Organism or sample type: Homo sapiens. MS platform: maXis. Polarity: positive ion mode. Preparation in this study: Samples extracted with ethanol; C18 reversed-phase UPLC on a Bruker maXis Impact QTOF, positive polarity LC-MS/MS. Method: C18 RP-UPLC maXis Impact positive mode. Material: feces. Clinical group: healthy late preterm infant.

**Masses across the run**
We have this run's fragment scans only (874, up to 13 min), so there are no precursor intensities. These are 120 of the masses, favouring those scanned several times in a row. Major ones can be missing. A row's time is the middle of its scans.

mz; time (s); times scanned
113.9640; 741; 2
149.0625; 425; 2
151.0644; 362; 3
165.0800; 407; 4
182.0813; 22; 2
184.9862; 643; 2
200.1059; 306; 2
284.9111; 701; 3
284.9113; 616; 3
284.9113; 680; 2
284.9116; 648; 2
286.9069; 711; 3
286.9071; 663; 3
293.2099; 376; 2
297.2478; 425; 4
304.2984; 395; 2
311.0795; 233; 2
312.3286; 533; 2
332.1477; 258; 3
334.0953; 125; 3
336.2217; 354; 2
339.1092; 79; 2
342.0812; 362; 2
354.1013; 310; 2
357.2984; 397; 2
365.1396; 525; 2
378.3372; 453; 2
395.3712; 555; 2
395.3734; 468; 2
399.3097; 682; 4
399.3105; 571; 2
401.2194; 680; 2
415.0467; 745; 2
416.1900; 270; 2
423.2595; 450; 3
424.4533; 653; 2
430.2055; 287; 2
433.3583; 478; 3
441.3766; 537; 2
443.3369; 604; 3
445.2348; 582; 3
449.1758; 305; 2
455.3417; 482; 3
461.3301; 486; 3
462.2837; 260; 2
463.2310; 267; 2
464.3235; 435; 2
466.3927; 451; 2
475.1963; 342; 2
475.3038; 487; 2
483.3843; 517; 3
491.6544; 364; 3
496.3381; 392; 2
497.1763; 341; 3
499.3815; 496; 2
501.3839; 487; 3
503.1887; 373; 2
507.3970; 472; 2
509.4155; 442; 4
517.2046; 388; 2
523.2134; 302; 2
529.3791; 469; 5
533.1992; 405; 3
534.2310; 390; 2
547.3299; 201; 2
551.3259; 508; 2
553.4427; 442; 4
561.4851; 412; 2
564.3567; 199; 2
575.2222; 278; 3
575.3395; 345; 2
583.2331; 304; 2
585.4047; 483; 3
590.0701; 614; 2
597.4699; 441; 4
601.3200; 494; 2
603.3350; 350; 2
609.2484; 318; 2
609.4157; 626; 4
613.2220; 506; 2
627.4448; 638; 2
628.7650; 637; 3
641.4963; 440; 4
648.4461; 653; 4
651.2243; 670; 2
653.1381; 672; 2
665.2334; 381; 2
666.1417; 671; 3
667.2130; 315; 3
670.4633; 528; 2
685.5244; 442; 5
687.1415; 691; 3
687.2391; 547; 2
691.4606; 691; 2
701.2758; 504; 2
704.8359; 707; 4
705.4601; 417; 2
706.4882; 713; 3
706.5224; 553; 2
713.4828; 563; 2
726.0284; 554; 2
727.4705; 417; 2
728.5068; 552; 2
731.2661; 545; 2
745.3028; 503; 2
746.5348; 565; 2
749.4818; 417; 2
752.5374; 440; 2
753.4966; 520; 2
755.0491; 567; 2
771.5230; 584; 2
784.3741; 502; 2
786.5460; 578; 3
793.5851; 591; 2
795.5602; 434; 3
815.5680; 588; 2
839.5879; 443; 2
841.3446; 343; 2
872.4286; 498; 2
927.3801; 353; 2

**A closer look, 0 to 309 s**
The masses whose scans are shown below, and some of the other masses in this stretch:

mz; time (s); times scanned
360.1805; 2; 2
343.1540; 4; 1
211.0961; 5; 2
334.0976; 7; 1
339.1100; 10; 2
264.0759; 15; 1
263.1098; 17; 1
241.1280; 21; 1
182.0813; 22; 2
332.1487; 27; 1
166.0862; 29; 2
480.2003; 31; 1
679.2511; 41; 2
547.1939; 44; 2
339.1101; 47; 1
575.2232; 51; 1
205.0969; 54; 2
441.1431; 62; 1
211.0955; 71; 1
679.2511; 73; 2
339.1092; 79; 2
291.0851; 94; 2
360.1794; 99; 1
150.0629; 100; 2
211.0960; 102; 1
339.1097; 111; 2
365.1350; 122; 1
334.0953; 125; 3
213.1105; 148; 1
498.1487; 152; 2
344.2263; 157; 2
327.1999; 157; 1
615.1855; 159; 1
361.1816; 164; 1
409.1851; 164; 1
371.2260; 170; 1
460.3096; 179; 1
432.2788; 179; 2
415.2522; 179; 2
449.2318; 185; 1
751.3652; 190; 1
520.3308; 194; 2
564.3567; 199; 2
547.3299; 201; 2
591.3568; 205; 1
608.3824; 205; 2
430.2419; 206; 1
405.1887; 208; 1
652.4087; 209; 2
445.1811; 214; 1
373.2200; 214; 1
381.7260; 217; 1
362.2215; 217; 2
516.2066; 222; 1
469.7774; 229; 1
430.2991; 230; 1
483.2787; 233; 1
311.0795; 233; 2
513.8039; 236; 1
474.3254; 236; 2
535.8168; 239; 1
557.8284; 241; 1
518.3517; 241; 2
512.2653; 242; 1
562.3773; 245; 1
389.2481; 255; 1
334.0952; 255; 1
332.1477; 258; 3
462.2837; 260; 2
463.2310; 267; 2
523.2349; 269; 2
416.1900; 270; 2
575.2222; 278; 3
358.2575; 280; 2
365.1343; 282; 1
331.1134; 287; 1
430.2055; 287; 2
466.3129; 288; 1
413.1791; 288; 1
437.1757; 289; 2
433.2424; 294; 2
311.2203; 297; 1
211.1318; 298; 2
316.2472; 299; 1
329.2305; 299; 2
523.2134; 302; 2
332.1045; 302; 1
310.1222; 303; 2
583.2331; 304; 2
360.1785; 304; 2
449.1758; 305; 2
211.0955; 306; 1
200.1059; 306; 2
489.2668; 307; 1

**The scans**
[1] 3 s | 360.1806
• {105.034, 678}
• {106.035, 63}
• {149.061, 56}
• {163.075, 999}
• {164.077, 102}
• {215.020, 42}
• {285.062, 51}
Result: Fragments: 163.075 C10H11O2+, 105.034 C7H5O+. [M+NH4]+ of C20H22O5; best candidate, uncertain: Di(propylene glycol) dibenzoate, CC(COCC(C)OC(=O)c1ccccc1)OC(=O)c1ccccc1.
Structure candidates for C20H22O5 [M+NH4]+, most likely first: Di(propylene glycol) dibenzoate, CC(COCC(C)OC(=O)c1ccccc1)OC(=O)c1ccccc1: 0.63 | 2-(2-benzoyloxypropoxy)propyl benzoate, CC(COC(=O)c1ccccc1)OCC(C)OC(=O)c1ccccc1: 0.14 | 2-(1-benzoyloxypropan-2-yloxy)propyl benzoate, CC(COC(=O)c1ccccc1)OC(C)COC(=O)c1ccccc1: 0.06 | 3-(3-benzoyloxypropoxy)propyl benzoate, O=C(OCCCOCCCOC(=O)c1ccccc1)c1ccccc1: 0.04 | other: 0.13

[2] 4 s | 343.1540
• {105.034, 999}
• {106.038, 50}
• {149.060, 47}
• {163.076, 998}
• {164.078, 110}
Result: Ion formula C20H23O5+; adduct and structure open. This scan alone may not settle the call.

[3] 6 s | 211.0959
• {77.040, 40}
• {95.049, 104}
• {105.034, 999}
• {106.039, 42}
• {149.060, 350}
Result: Assigned ions: 149.060 C9H9O2+, 105.034 C7H5O+. Likely 2-(2-Hydroxyethoxy)ethyl benzoate, O=C(OCCOCCO)c1ccccc1 (C11H14O4, [M+H]+).
Structure candidates for C11H14O4 [M+H]+, most likely first: 2-(2-Hydroxyethoxy)ethyl benzoate, O=C(OCCOCCO)c1ccccc1: 0.75 | other: 0.25

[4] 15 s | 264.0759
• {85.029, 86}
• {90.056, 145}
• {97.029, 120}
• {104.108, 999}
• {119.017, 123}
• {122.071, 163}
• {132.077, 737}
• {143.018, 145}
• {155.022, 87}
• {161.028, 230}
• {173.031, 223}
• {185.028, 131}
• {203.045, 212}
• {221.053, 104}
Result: Fragments with one fitting formula: 122.071 C6H8N3+, 97.029 C5H5O2+.

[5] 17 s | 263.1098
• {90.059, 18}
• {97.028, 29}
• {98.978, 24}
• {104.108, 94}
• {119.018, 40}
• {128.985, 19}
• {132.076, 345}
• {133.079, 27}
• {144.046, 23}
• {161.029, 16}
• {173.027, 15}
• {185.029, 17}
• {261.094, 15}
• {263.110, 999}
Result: Likely Anserine, Cn1cncc1CC(NC(=O)CCN)C(=O)O (C10H16N4O3, [M+Na]+). This ion alone may not settle the call.

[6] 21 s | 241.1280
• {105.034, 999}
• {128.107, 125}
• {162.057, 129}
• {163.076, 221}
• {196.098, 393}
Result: Elutes with scan 5, and the two masses fit one molecule, C10H16N4O3, as [M+Na]+ there and [M+H]+ here. The ion is then C10H17N4O3+.

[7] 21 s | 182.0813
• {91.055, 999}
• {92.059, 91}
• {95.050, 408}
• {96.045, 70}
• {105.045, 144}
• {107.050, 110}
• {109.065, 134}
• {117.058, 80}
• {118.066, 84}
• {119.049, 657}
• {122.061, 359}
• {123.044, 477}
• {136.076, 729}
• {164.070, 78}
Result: Best ion formula, uncertain: C9H12NO3+. This scan alone may not settle the call.

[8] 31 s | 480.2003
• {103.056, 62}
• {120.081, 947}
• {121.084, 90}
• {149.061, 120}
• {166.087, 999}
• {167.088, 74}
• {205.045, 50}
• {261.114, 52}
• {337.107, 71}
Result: Fragments with one fitting formula: 166.087 C9H12NO2+, 120.081 C8H10N+. Commonly read as 120.081 (phenylalanine immonium), though other structures fit.

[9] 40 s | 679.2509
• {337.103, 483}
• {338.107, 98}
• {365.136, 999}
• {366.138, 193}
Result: Candidate ion formulas, none certain: C26H44N2NaO17+, score 0.11.

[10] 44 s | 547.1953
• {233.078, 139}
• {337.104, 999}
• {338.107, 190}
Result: No annotation.

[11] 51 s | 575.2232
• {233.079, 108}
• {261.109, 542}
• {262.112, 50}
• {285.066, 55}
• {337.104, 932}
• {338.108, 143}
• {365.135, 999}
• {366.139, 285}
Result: Peaks explained: 365.135 C20H22NaO5+, 337.104 C18H18NaO5+, 261.109 C13H18NaO4+, 233.079 C11H14NaO4+. Ion C31H36NaO9+, likely [M+Na]+ of C31H36O9; structure open.

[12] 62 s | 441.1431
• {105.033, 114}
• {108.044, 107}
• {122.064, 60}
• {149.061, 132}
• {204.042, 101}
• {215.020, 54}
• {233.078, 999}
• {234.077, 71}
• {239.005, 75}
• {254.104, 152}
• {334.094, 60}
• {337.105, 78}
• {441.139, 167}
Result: Ion formula C18H25N4O7S+; adduct and structure open. This scan alone may not settle the call.

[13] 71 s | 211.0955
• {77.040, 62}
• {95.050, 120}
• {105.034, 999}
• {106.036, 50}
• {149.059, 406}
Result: [M+H]+ of C11H14O4; best candidate, uncertain: 2-(2-Hydroxyethoxy)ethyl benzoate, O=C(OCCOCCO)c1ccccc1. This scan alone may not settle the call.
Structure candidates for C11H14O4 [M+H]+, most likely first: 2-(2-Hydroxyethoxy)ethyl benzoate, O=C(OCCOCCO)c1ccccc1: 0.66 | other: 0.34

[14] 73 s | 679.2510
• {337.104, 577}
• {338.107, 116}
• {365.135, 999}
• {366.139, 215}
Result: Candidate ion formulas, none certain: C26H44N2NaO17+, score 0.09.

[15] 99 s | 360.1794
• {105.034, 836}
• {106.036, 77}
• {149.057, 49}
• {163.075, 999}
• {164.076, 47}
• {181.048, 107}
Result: Peaks explained: 181.048 C9H9O4+, 163.075 C10H11O2+, 105.034 C7H5O+. [M+NH4]+ of C20H22O5; best candidate, uncertain: Di(propylene glycol) dibenzoate, CC(COCC(C)OC(=O)c1ccccc1)OC(=O)c1ccccc1.
Structure candidates for C20H22O5 [M+NH4]+, most likely first: Di(propylene glycol) dibenzoate, CC(COCC(C)OC(=O)c1ccccc1)OC(=O)c1ccccc1: 0.63 | 2-(2-benzoyloxypropoxy)propyl benzoate, CC(COC(=O)c1ccccc1)OCC(C)OC(=O)c1ccccc1: 0.14 | 2-(1-benzoyloxypropan-2-yloxy)propyl benzoate, CC(COC(=O)c1ccccc1)OC(C)COC(=O)c1ccccc1: 0.06 | 3-(3-benzoyloxypropoxy)propyl benzoate, O=C(OCCCOCCCOC(=O)c1ccccc1)c1ccccc1: 0.04 | other: 0.13

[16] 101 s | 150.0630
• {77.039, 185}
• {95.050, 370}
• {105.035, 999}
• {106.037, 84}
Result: Best ion formula, uncertain: C9H9O2+. What was isolated is the M+1 isotope of that ion.

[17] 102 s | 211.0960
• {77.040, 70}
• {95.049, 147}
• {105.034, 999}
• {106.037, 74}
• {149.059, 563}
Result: [M+H]+ of C11H14O4; best candidate, uncertain: 2-(2-Hydroxyethoxy)ethyl benzoate, O=C(OCCOCCO)c1ccccc1. This scan alone may not settle the call.
Structure candidates for C11H14O4 [M+H]+, most likely first: 2-(2-Hydroxyethoxy)ethyl benzoate, O=C(OCCOCCO)c1ccccc1: 0.65 | other: 0.35

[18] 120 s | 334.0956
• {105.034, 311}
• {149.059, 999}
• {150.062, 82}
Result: Unknown.

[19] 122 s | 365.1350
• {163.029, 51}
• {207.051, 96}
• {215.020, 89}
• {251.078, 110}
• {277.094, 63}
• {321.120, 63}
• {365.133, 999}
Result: Likely metal adduct ion.

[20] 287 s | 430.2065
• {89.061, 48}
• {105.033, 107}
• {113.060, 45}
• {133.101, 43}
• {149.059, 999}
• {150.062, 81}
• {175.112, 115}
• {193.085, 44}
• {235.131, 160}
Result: Ion C20H32NO9+, likely [M+NH4]+ of C20H28O9; structure open. This scan alone may not settle the call.

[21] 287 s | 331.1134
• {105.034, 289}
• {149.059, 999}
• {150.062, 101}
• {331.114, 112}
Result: Assigned product ions: 149.059 C9H9O2+, 105.034 C7H5O+. Ion C16H20NaO6+, likely [M+Na]+ of C16H20O6; structure open.
Structure candidates for C16H20O6 [M+Na]+, most likely first: 2-[2-(2-prop-2-enoyloxyethoxy)ethoxy]ethyl benzoate, C=CC(=O)OCCOCCOCCOC(=O)c1ccccc1: 0.09 | CCOC(=O)CC1(C2(c3ccccc3)OCCO2)OCCO1: 0.08 | other: 0.83

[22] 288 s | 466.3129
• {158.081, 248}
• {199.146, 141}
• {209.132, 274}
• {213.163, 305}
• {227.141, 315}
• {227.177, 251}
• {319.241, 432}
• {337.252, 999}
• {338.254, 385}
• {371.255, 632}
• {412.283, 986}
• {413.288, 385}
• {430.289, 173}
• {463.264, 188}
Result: Fragment formulas: 412.283 C26H38NO3+, 337.252 C24H33O+, 319.241 C24H31+, 213.163 C16H21+, 209.132 C16H17+, 158.081 C7H12NO3+. Likely glycocholic acid, CC(CCC(=O)NCC(=O)O)C1CCC2C3C(O)CC4CC(O)CCC4(C)C3CC(O)C12C or a close isomer (C26H43NO6, [M+H]+).

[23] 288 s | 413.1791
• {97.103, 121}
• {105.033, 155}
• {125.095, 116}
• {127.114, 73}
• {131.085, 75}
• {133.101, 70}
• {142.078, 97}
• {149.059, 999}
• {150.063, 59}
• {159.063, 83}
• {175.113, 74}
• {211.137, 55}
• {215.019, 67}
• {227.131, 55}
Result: Comes out with scan 20, and the two masses fit one molecule, C20H28O9, as [M+NH4]+ there and [M+H]+ here. The ion is then C20H29O9+.

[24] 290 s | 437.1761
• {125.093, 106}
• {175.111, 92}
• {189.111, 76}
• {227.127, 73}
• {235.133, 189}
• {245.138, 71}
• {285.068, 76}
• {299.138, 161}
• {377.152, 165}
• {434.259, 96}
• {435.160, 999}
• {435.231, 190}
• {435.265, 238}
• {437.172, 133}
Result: Fragment formulas: 235.133 C14H19O3+, 175.111 C12H15O+, 125.093 C6H14NaO+. Best ion formula, uncertain: C20H30NaO9+.

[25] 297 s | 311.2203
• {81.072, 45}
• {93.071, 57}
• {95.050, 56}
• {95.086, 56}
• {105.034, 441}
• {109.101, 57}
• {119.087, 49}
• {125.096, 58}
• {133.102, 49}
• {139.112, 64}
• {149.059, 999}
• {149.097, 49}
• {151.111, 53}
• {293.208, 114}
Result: Ion formula C18H31O4+; adduct and structure open. This scan alone may not settle the call.

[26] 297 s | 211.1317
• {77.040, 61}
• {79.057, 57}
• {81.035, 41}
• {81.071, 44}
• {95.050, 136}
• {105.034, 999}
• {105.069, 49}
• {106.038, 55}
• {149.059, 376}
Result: Ion formula C12H19O3+; adduct and structure open. This scan alone may not settle the call.

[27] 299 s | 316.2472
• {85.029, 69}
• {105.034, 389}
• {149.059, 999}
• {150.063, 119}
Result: Peaks explained: 149.059 C9H9O2+, 105.034 C7H5O+. Best ion formula, uncertain: C17H34NO4+.

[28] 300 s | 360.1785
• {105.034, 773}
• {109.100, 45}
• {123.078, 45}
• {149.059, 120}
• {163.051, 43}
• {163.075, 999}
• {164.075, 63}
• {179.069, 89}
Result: [M+NH4]+ of C20H22O5; best candidate, uncertain: Di(propylene glycol) dibenzoate, CC(COCC(C)OC(=O)c1ccccc1)OC(=O)c1ccccc1. Class: Benzene and substituted derivatives.
Structure candidates for C20H22O5 [M+NH4]+, most likely first: Di(propylene glycol) dibenzoate, CC(COCC(C)OC(=O)c1ccccc1)OC(=O)c1ccccc1: 0.62 | 2-(2-benzoyloxypropoxy)propyl benzoate, CC(COC(=O)c1ccccc1)OCC(C)OC(=O)c1ccccc1: 0.14 | 2-(1-benzoyloxypropan-2-yloxy)propyl benzoate, CC(COC(=O)c1ccccc1)OC(C)COC(=O)c1ccccc1: 0.06 | 3-(3-benzoyloxypropoxy)propyl benzoate, O=C(OCCCOCCCOC(=O)c1ccccc1)c1ccccc1: 0.04 | other: 0.14

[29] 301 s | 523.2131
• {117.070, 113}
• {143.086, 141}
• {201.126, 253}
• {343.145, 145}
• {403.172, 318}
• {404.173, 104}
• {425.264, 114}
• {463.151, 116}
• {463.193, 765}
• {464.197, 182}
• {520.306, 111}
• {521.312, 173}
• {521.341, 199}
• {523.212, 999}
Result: Best ion formula, uncertain: C24H36NaO11+. This scan alone may not settle the call.

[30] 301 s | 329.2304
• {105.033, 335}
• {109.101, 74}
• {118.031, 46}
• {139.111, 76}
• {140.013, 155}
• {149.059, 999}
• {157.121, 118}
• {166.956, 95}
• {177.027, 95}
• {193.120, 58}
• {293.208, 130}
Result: Ion C18H33O5+, likely [M+H]+ of C18H32O5; structure open.

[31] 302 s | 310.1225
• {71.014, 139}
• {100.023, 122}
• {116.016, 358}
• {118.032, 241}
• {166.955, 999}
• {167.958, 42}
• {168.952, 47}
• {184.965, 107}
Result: Fragments: 166.955 C3H4O4PS+, 118.032 C4H8NOS+, 116.016 C4H6NOS+. Best ion formula, uncertain: C12H25NO4PS+.
Structure candidates for C12H24NO4PS [M+H]+, most likely first: CCCCOP(=O)(OCCCC)SC=CC(=O)NC (in silico): 0.13 | other: 0.87

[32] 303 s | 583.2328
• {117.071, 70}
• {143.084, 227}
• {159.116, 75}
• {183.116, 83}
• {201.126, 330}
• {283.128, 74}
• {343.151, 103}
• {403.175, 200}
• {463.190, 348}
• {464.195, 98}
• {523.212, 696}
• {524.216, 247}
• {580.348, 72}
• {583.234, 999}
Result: Best ion formula, uncertain: C26H40NaO13+. This scan alone may not settle the call.

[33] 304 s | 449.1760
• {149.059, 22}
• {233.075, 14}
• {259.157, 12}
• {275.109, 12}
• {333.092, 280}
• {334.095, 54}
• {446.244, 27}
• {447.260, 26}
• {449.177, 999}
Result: Best ion formula, uncertain: C21H30NaO9+. This scan alone may not settle the call.

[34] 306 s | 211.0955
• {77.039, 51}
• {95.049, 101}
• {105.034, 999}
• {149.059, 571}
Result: Peaks explained: 149.059 C9H9O2+, 105.034 C7H5O+, 95.049 C6H7O+, 77.039 C6H5+. Likely 2-(2-Hydroxyethoxy)ethyl benzoate, O=C(OCCOCCO)c1ccccc1 (C11H14O4, [M+H]+).
Structure candidates for C11H14O4 [M+H]+, most likely first: 2-(2-Hydroxyethoxy)ethyl benzoate, O=C(OCCOCCO)c1ccccc1: 0.75 | other: 0.25

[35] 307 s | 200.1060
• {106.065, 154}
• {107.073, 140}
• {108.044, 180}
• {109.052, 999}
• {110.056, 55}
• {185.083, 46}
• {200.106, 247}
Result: Peaks explained: 108.044 C6H6NO+, 106.065 C7H8N+. Tentatively 3-(4-methylanilino)phenol, Cc1ccc(Nc2cccc(O)c2)cc1 or a related isomer (C13H13NO, [M+H]+).

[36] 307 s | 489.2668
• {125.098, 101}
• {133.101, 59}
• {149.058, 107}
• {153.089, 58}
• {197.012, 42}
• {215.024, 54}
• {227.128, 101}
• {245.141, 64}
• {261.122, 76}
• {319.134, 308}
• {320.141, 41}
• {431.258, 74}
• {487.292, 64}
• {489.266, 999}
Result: Best ion formula, uncertain: C22H42NaO10+. This scan alone may not settle the call.

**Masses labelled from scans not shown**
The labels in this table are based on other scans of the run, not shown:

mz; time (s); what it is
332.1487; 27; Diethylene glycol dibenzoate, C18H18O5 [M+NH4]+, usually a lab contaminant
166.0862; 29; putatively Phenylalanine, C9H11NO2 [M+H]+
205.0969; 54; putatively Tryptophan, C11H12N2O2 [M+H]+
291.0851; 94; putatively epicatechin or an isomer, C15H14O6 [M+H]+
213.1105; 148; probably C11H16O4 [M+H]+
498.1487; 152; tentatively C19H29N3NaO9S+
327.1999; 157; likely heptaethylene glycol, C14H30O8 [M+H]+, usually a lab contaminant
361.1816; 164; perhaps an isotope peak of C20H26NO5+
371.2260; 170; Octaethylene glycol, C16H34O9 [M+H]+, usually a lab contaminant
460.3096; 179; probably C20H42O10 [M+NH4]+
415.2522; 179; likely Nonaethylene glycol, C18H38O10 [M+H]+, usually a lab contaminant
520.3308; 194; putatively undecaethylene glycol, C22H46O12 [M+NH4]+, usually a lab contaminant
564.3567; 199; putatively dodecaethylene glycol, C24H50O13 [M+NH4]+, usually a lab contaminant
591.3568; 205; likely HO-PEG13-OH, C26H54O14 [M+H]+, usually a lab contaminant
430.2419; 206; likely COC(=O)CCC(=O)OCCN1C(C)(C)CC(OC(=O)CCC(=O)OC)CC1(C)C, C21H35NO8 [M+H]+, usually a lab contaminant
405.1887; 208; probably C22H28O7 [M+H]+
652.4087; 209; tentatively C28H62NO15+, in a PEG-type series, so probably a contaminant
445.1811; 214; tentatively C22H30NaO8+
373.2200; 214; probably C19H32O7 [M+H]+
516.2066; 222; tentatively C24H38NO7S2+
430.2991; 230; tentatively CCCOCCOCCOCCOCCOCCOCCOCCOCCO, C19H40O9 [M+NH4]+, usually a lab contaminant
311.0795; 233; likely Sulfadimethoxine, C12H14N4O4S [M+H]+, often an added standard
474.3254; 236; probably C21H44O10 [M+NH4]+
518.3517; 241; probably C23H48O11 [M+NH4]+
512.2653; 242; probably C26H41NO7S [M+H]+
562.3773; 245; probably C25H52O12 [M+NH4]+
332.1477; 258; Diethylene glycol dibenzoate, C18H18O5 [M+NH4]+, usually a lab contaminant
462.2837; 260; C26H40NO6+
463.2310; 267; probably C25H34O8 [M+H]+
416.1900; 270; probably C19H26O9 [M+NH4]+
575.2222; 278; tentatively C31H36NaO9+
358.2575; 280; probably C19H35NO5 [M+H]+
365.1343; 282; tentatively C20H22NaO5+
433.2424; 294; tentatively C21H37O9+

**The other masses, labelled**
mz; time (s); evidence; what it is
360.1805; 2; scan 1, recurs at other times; tentatively Di(propylene glycol) dibenzoate, C20H22O5 [M+NH4]+, usually a lab contaminant (perhaps background, or a peak's tail)
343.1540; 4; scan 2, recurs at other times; probably C20H23O5+ (perhaps background, or a peak's tail)
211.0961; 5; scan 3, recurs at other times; likely 2-(2-Hydroxyethoxy)ethyl benzoate, C11H14O4 [M+H]+, usually a lab contaminant (perhaps background, or a peak's tail)
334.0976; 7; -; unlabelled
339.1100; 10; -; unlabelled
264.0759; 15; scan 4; unlabelled
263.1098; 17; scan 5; likely Anserine, C10H16N4O3 [M+Na]+
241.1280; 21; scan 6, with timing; probably [M+H]+ of the molecule that gives 263.1098 (likely Anserine)
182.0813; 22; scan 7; tentatively C9H12NO3+
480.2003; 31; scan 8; unlabelled
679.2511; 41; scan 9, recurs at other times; unlabelled (perhaps background, or a peak's tail)
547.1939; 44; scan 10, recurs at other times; unlabelled (perhaps background, or a peak's tail)
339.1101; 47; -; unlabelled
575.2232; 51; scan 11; probably C31H36O9 [M+Na]+
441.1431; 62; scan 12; probably C18H25N4O7S+
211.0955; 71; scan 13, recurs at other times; tentatively 2-(2-Hydroxyethoxy)ethyl benzoate, C11H14O4 [M+H]+, usually a lab contaminant (perhaps background, or a peak's tail)
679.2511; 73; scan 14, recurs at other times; unlabelled (perhaps background, or a peak's tail)
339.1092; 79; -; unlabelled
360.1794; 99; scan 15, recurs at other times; tentatively Di(propylene glycol) dibenzoate, C20H22O5 [M+NH4]+, usually a lab contaminant (perhaps background, or a peak's tail)
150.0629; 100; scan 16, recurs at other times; perhaps an isotope peak of C9H9O2+ (perhaps background, or a peak's tail)
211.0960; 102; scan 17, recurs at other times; tentatively 2-(2-Hydroxyethoxy)ethyl benzoate, C11H14O4 [M+H]+, usually a lab contaminant (perhaps background, or a peak's tail)
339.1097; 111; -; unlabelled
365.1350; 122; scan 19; probably a metal adduct ion
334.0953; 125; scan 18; unlabelled
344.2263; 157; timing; probably [M+NH4]+ of the molecule that gives 327.1999 (likely heptaethylene glycol), usually a lab contaminant
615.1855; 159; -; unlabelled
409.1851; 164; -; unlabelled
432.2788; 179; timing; probably [M+NH4]+ of the molecule that gives 415.2522 (likely Nonaethylene glycol), usually a lab contaminant
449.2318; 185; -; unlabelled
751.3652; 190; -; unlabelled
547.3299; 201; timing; probably [M+H]+ of the molecule that gives 564.3567 (putatively dodecaethylene glycol), usually a lab contaminant
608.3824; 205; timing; probably [M+NH4]+ of the molecule that gives 591.3568 (likely HO-PEG13-OH), usually a lab contaminant
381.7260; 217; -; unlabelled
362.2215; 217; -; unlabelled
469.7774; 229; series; probably an ethoxylated polymer, one of a series with steps of C2H4O
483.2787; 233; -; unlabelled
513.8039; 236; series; probably an ethoxylated polymer, one of a series with steps of C2H4O
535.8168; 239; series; probably an ethoxylated polymer, one of a series with steps of C2H4O
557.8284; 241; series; probably an ethoxylated polymer, one of a series with steps of C2H4O
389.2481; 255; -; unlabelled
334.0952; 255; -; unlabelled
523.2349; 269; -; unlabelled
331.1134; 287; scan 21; probably C16H20O6 [M+Na]+
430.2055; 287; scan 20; probably C20H28O9 [M+NH4]+
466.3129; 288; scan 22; likely glycocholic acid or an isomer, C26H43NO6 [M+H]+
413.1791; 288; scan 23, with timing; probably [M+H]+ of the molecule that gives 430.2055 (C20H28O9)
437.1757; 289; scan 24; tentatively C20H30NaO9+
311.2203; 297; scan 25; probably C18H31O4+
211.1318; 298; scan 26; probably C12H19O3+
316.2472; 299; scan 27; tentatively C17H34NO4+
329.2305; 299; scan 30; probably C18H32O5 [M+H]+
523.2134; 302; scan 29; tentatively C24H36NaO11+
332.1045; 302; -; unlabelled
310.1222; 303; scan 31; tentatively C12H25NO4PS+
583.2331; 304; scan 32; tentatively C26H40NaO13+
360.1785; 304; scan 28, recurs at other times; tentatively Di(propylene glycol) dibenzoate, C20H22O5 [M+NH4]+, usually a lab contaminant (perhaps background, or a peak's tail)
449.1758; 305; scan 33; tentatively C21H30NaO9+
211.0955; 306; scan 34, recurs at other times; likely 2-(2-Hydroxyethoxy)ethyl benzoate, C11H14O4 [M+H]+, usually a lab contaminant (perhaps background, or a peak's tail)
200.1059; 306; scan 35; tentatively 3-(4-methylanilino)phenol or an isomer, C13H13NO [M+H]+
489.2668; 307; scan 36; tentatively C22H42NaO10+

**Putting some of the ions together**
- At 17 s, 2 masses probably come from one molecule, likely Anserine (C10H16N4O3): 263.1098 [M+Na]+ and 241.1280 [M+H]+.
- At 157 s, 2 masses probably come from one molecule, likely heptaethylene glycol (C14H30O8), usually a lab contaminant: 327.1999 [M+H]+ and 344.2263 [M+NH4]+.
- At 179 s, 2 masses probably come from one molecule, likely Nonaethylene glycol (C18H38O10), usually a lab contaminant: 415.2522 [M+H]+ and 432.2788 [M+NH4]+.
- At 199 s, 2 masses probably come from one molecule, putatively dodecaethylene glycol (C24H50O13), usually a lab contaminant: 564.3567 [M+NH4]+ and 547.3299 [M+H]+.
- At 205 s, 2 masses probably come from one molecule, likely HO-PEG13-OH (C26H54O14), usually a lab contaminant: 591.3568 [M+H]+ and 608.3824 [M+NH4]+.
- At 287 s, 2 masses probably come from one molecule, C20H28O9: 430.2055 [M+NH4]+ and 413.1791 [M+H]+.